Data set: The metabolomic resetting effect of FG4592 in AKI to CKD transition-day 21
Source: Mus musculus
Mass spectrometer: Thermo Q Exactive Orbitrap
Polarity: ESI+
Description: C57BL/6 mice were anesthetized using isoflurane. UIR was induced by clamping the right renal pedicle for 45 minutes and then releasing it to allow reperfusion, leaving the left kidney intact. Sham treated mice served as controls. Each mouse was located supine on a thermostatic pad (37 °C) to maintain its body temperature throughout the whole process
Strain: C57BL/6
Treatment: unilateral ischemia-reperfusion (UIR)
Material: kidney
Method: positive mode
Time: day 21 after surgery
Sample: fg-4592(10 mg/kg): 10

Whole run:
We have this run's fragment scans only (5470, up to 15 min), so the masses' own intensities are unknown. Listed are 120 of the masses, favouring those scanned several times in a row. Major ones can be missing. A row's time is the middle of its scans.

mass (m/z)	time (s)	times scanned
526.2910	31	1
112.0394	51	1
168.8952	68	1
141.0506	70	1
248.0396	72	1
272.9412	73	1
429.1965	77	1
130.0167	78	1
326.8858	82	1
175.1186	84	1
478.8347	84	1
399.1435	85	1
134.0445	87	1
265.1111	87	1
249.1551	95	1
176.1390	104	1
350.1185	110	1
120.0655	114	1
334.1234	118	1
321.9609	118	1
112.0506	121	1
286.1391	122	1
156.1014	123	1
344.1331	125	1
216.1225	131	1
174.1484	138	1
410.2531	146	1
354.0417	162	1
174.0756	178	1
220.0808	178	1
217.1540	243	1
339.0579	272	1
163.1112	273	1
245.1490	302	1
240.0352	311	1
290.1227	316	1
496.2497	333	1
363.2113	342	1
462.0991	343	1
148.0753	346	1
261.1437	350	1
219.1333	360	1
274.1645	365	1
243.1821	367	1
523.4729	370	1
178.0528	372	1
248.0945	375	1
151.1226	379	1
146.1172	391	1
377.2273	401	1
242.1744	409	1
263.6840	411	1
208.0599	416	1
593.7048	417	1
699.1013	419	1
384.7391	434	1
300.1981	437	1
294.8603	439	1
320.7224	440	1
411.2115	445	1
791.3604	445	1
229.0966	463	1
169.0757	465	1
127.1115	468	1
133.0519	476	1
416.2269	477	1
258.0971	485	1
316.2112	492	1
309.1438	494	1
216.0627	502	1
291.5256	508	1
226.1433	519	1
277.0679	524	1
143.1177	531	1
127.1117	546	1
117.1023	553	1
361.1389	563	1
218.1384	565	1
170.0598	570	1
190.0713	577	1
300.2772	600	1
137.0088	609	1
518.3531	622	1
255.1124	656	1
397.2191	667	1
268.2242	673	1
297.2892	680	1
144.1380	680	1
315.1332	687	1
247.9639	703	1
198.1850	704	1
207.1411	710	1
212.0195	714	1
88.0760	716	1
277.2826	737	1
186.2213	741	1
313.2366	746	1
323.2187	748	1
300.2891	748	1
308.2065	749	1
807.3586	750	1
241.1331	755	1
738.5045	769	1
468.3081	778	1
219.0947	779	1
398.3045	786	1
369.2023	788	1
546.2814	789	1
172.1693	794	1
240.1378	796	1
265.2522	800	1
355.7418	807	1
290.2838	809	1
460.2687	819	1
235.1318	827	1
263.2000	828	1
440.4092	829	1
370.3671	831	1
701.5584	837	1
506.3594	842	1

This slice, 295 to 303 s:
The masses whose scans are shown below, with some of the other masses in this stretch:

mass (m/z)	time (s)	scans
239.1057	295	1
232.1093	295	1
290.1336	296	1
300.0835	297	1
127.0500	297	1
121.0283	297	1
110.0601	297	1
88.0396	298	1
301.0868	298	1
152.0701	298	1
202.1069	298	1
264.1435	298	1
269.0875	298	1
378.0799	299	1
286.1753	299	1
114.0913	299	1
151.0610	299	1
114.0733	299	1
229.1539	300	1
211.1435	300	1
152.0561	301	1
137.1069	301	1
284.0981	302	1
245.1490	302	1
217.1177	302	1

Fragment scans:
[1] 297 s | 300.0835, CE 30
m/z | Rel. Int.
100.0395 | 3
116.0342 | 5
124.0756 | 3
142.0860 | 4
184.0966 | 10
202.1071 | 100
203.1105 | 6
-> Tentatively Phosphopantothenic acid, CC(C)(COP(=O)(O)O)C(O)C(=O)NCCC(=O)O (C9H18NO8P, [M+H]+). (p = 0.68).
Peaks:
  116.0342 C4H6NO3+
  142.0860 C7H12NO2+
  202.1071 C9H16NO4+ (loss of H3PO4)
Chance of each structure for C9H18NO8P [M+H]+:
  Phosphopantothenic acid, CC(C)(COP(=O)(O)O)C(O)C(=O)NCCC(=O)O, p=68%
  something else, p=32%

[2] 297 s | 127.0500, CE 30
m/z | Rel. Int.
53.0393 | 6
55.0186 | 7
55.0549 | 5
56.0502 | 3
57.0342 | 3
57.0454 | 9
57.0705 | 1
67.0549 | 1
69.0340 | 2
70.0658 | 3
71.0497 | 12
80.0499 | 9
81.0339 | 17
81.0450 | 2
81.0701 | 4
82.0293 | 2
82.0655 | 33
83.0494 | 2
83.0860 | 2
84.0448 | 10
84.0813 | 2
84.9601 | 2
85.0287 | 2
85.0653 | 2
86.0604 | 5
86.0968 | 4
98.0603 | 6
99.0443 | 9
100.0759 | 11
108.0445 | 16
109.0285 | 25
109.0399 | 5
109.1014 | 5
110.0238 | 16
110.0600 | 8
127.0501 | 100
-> Likely formula C5H6N2O2 ([M+H]+, ion C5H7N2O2+). The spectrum may be mixed.

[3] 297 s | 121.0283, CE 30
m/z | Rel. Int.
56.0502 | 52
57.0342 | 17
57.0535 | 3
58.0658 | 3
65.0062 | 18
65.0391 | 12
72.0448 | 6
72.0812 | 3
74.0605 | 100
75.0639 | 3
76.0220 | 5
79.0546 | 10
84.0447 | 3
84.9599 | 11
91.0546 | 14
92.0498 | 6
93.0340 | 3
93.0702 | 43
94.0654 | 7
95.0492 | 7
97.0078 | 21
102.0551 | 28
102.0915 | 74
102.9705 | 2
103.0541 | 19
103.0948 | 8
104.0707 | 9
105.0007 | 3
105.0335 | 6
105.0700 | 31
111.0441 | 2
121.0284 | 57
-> Best ion formula, uncertain: C7H5O2+. The call may need more than this one scan.

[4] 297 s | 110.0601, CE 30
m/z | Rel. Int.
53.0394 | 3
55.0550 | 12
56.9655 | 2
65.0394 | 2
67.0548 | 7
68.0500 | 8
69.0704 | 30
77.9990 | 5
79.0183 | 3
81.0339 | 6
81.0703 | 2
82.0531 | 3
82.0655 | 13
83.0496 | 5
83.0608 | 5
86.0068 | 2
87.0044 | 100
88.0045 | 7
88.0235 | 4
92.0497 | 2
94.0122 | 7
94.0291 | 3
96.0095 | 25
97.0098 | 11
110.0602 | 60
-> Best ion formula, uncertain: C6H8NO+. Another ion of the same compound would help confirm this. Much of the strong signal is not assigned to this ion. The spectrum may be mixed.

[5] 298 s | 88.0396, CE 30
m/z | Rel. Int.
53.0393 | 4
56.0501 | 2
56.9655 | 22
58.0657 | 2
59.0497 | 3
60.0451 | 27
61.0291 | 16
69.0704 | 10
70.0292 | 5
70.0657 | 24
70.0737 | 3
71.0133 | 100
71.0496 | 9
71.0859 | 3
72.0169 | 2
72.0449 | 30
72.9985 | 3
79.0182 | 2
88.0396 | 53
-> Best ion formula, uncertain: C3H6NO2+. Another ion of the same compound would help confirm this. (p = 0.88).
Peaks:
  60.0451 C2H6NO+ (loss of CO)
  61.0291 C2H5O2+ (loss of HCN)
  70.0292 C3H4NO+ (loss of H2O)
  71.0133 C3H3O2+ (loss of NH3)
  88.0396 C3H6NO2+ precursor

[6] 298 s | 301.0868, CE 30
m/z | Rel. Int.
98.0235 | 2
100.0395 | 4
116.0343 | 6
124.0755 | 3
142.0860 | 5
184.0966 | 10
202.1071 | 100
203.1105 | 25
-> Likely Phosphopantothenic acid, CC(C)(COP(=O)(O)O)C(O)C(=O)NCCC(=O)O (C9H18NO8P, [M+H]+). What was isolated is the M+1 isotope of that ion. (p = 0.77) The spectrum may be mixed.

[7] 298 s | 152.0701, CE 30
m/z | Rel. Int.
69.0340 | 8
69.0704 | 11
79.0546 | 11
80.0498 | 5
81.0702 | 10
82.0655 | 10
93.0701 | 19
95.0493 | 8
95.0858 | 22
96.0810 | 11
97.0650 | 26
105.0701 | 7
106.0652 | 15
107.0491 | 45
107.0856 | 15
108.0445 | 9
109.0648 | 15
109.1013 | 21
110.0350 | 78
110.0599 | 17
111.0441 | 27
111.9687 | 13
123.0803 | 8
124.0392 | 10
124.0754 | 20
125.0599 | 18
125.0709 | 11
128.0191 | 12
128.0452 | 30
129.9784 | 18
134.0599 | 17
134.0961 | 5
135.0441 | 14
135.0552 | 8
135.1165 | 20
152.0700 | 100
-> Ion formula C8H10NO2+; adduct and structure open. (p = 0.99).
Peaks:
  69.0340 C4H5O+ (loss of C4H5NO)
  69.0704 C5H9+ (loss of C3HNO2)
  79.0546 C6H7+ (loss of C2H3NO2)
  80.0498 C5H6N+ (loss of C3H4O2)
  81.0702 C6H9+ (loss of C2HNO2)
  82.0655 C5H8N+ (loss of C3H2O2)
  93.0701 C7H9+ (loss of CHNO2)
  95.0493 C6H7O+ (loss of C2H3NO)
  96.0810 C6H10N+ (loss of C2O2)
  97.0650 C6H9O+ (loss of C2HNO)
  106.0652 C7H8N+ (loss of CH2O2)
  107.0491 C7H7O+ (loss of CH3NO)
  108.0445 C6H6NO+ (loss of C2H4O)
  109.0648 C7H9O+ (loss of HNCO)
  110.0599 C6H8NO+ (loss of C2H2O)
  111.0441 C6H7O2+ (loss of C2H3N)
  124.0392 C6H6NO2+ (loss of C2H4)
  124.0754 C7H10NO+ (loss of CO)
  125.0599 C7H9O2+ (loss of HCN)
  134.0599 C8H8NO+ (loss of H2O)
  135.0441 C8H7O2+ (loss of NH3)
  152.0700 C8H10NO2+ precursor

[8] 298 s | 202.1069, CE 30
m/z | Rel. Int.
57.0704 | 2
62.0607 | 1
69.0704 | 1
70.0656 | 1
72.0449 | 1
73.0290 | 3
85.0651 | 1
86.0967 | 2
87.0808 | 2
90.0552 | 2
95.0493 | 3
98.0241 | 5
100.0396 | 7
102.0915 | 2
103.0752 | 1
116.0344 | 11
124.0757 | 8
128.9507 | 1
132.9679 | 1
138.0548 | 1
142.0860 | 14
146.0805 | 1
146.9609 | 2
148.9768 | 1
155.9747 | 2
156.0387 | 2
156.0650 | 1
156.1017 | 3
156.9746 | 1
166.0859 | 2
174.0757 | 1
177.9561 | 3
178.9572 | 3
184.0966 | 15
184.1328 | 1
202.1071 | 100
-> Ion formula C9H16NO4+; adduct and structure open. (p = 1.00). Likely class: Organooxygen compounds.
Peaks:
  57.0704 C4H9+
  62.0607 C2H8NO+
  69.0704 C5H9+
  70.0656 C4H8N+
  72.0449 C3H6NO+
  73.0290 C3H5O2+
  85.0651 C5H9O+
  86.0967 C5H12N+
  87.0808 C5H11O+
  90.0552 C3H8NO2+
  95.0493 C6H7O+
  98.0241 C4H4NO2+
  100.0396 C4H6NO2+
  102.0915 C5H12NO+
  103.0752 C5H11O2+ (loss of C4H5NO2)
  116.0344 C4H6NO3+ (loss of C5H10O)
  124.0757 C7H10NO+ (loss of C2H6O3)
  138.0548 C7H8NO2+
  142.0860 C7H12NO2+ (loss of C2H4O2)
  146.0805 C6H12NO3+ (loss of C3H4O)
  156.0650 C7H10NO3+ (loss of C2H6O)
  156.1017 C8H14NO2+ (loss of CH2O2)
  166.0859 C9H12NO2+ (loss of 2 H2O)
  174.0757 C7H12NO4+ (loss of C2H4)
  184.0966 C9H14NO3+ (loss of H2O)
  202.1071 C9H16NO4+ precursor

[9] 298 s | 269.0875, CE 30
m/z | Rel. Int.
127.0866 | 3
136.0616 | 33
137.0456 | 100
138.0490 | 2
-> [M+H]+ of C10H12N4O5; probably Inosine, O=c1nc[nH]c2c1ncn2C1OC(CO)C(O)C1O or a near isomer. (p = 0.85).
Peaks:
  137.0456 C5H5N4O+
Chance of each structure for C10H12N4O5 [M+H]+:
  Inosine, O=c1nc[nH]c2c1ncn2C1OC(CO)C(O)C1O, p=45%
  something else, p=55%

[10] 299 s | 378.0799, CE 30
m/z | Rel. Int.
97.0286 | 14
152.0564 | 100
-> [M+H]+ of C11H16N5O8P; a weak lead is COC1C(COP(=O)(O)O)OC(n2cnc3c(=O)[nH]c(N)nc32)C1O or something close to it. (p = 0.51).
Peaks:
  97.0286 C5H5O2+

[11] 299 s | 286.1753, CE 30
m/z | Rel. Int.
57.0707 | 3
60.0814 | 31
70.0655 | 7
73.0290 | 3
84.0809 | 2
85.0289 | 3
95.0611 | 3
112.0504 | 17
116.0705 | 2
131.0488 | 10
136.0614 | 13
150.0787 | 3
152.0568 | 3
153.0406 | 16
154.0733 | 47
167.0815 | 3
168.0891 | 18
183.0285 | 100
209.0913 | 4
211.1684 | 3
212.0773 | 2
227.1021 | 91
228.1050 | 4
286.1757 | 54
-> Ion formula C13H24N3O4+; adduct and structure open. Another ion of the same compound would help confirm this. (p = 0.96).
Peaks:
  60.0814 C3H10N+
  70.0655 C4H8N+
  112.0504 C4H6N3O+
  131.0488 C9H7O+
  136.0614 C4H10NO4+
  154.0733 C7H10N2O2+•
  168.0891 C8H12N2O2+•
  227.1021 C10H15N2O4+ (loss of C3H9N)
  286.1757 C13H24N3O4+ precursor

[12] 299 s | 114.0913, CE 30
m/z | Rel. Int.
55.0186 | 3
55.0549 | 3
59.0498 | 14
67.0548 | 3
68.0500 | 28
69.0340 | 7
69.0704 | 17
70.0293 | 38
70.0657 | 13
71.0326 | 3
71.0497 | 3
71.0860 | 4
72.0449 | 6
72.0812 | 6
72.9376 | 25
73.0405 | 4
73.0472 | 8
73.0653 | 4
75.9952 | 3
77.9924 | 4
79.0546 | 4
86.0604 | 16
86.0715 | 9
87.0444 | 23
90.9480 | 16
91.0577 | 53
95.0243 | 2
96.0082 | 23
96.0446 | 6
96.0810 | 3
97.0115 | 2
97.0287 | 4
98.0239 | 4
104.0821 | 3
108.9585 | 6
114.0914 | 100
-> Likely formula C6H11NO ([M+H]+, ion C6H12NO+). The spectrum may be mixed.

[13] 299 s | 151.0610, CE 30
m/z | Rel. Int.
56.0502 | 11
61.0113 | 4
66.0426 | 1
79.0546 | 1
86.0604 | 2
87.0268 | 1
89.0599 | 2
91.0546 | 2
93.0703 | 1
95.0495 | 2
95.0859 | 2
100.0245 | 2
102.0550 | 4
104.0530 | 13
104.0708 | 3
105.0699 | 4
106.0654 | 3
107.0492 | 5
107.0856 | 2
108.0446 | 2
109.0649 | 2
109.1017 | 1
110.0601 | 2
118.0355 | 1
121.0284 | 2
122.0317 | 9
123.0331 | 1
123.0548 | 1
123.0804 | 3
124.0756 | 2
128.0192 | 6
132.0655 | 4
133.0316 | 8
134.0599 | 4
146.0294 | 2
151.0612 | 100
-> Best ion formula, uncertain: C5H12NO2S+. What was isolated is the M+1 isotope of that ion.

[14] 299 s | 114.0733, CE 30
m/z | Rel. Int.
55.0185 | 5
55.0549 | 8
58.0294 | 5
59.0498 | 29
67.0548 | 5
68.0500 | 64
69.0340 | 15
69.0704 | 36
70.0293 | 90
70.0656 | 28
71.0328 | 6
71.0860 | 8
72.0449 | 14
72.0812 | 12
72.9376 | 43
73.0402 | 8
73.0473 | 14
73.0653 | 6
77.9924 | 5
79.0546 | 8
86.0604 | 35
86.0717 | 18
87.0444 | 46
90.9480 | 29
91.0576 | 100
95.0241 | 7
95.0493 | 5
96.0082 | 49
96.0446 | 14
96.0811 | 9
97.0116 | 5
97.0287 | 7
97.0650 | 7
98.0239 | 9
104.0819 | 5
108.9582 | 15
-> Unknown. The spectrum may be mixed.

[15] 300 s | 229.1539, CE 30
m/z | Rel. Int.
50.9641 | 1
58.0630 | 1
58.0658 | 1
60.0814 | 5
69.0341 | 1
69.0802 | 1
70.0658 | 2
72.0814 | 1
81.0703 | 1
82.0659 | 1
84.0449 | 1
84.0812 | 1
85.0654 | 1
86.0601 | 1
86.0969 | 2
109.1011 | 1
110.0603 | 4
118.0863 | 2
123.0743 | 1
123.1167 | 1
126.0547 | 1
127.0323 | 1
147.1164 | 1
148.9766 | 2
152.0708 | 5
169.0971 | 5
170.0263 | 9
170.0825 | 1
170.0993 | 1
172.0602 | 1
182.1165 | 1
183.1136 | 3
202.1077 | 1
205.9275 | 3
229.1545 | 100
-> Ion formula C11H21N2O3+; adduct and structure open. Another ion of the same compound would help confirm this. (p = 0.94).
Peaks:
  58.0658 C3H8N+
  60.0814 C3H10N+
  69.0341 C4H5O+
  70.0658 C4H8N+
  72.0814 C4H10N+
  81.0703 C6H9+
  82.0659 C5H8N+
  84.0449 C4H6NO+
  84.0812 C5H10N+
  85.0654 C5H9O+
  86.0601 C4H8NO+
  86.0969 C5H12N+
  109.1011 C8H13+
  110.0603 C6H8NO+
  118.0863 C5H12NO2+
  123.1167 C9H15+
  126.0547 C6H8NO2+
  152.0708 C8H10NO2+
  169.0971 C8H13N2O2+ (loss of C3H8O)
  183.1136 C9H15N2O2+ (loss of C2H6O)
  229.1545 C11H21N2O3+ precursor

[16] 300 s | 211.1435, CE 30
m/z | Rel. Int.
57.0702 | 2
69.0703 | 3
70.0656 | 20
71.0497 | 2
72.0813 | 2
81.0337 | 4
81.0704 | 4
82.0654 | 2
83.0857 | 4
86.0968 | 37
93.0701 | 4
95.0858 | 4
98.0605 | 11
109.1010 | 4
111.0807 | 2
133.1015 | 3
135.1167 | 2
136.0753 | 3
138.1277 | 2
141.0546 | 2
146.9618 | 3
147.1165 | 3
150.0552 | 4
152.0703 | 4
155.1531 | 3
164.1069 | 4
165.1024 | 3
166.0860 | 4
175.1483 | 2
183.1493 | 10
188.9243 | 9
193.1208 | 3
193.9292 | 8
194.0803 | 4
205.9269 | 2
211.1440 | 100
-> [M+H]+ of C11H18N2O2; probably Cyclo(proline-leucine), CC(C)CC1NC(=O)C2CCCN2C1=O or a near isomer. (p = 0.80).
Peaks:
  57.0702 C4H9+
  69.0703 C5H9+
  70.0656 C4H8N+
  71.0497 C4H7O+
  72.0813 C4H10N+
  81.0337 C5H5O+
  81.0704 C6H9+
  82.0654 C5H8N+
  83.0857 C6H11+
  86.0968 C5H12N+
  93.0701 C7H9+
  95.0858 C7H11+
  98.0605 C5H8NO+
  109.1010 C8H13+
  111.0807 C7H11O+
  133.1015 C10H13+ (loss of CH6N2O2)
  135.1167 C10H15+ (loss of CH4N2O2)
  136.0753 C8H10NO+ (loss of C3H9NO)
  138.1277 C9H16N+ (loss of C2H3NO2)
  152.0703 C8H10NO2+ (loss of C3H9N)
  164.1069 C10H14NO+ (loss of CH5NO)
  165.1024 C9H13N2O+ (loss of C2H6O)
  166.0860 C9H12NO2+ (loss of C2H7N)
  183.1493 C10H19N2O+ (loss of CO)
  211.1440 C11H19N2O2+ precursor
Chance of each structure for C11H18N2O2 [M+H]+:
  Cyclo(proline-leucine), CC(C)CC1NC(=O)C2CCCN2C1=O, p=46%
  something else, p=54%

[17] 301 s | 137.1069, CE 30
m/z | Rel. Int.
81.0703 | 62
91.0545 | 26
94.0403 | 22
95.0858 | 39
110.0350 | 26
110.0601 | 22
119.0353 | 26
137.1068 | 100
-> Ion formula C8H13N2+; adduct and structure open. (p = 1.00).
Peaks:
  81.0703 C6H9+ (loss of C2H4N2)
  91.0545 C7H7+ (loss of CH6N2)
  95.0858 C7H11+ (loss of CH2N2)
  137.1068 C8H13N2+ precursor
Chance of each structure for C8H12N2 [M+H]+:
  Phenelzine, NNCCc1ccccc1, p=9%
  N,n-dimethyl-1,4-phenylenediamine, CN(C)c1ccc(N)cc1, p=4%
  something else, p=87%

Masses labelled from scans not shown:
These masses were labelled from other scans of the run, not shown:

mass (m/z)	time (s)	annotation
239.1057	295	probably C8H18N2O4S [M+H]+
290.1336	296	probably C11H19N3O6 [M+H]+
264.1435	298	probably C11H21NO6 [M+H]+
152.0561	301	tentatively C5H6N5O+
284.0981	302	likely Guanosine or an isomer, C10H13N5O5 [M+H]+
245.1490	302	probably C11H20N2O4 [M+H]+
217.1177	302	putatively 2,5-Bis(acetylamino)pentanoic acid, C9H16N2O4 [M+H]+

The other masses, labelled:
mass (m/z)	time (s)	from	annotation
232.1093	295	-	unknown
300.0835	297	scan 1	tentatively Phosphopantothenic acid, C9H18NO8P [M+H]+
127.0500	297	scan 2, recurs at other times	probably C5H6N2O2 [M+H]+ (the spectrum may be mixed) (perhaps background, or a peak's tail)
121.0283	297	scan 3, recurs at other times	tentatively C7H5O2+ (perhaps background, or a peak's tail)
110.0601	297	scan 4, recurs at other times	tentatively C6H8NO+ (the spectrum may be mixed) (perhaps background, or a peak's tail)
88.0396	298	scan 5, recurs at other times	tentatively C3H6NO2+ (perhaps background, or a peak's tail)
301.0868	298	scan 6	perhaps an isotope peak of C9H19NO8P+
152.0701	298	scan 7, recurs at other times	C8H10NO2+ (perhaps background, or a peak's tail)
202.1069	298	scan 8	C9H16NO4+
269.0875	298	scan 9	likely Inosine or an isomer, C10H12N4O5 [M+H]+
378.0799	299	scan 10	tentatively COC1C(COP(=O)(O)O)OC(n2cnc3c(=O)[nH]c(N)nc32)C1O or an isomer, C11H16N5O8P [M+H]+
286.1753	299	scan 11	probably C13H24N3O4+
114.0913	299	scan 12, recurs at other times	probably C6H11NO [M+H]+ (the spectrum may be mixed) (perhaps background, or a peak's tail)
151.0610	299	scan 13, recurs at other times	perhaps an isotope peak of C5H12NO2S+ (perhaps background, or a peak's tail)
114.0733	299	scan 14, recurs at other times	unknown (perhaps background, or a peak's tail)
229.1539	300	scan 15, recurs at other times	probably C11H21N2O3+ (perhaps background, or a peak's tail)
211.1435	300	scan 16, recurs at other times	likely Cyclo(proline-leucine) or an isomer, C11H18N2O2 [M+H]+ (perhaps background, or a peak's tail)
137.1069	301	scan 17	C8H13N2+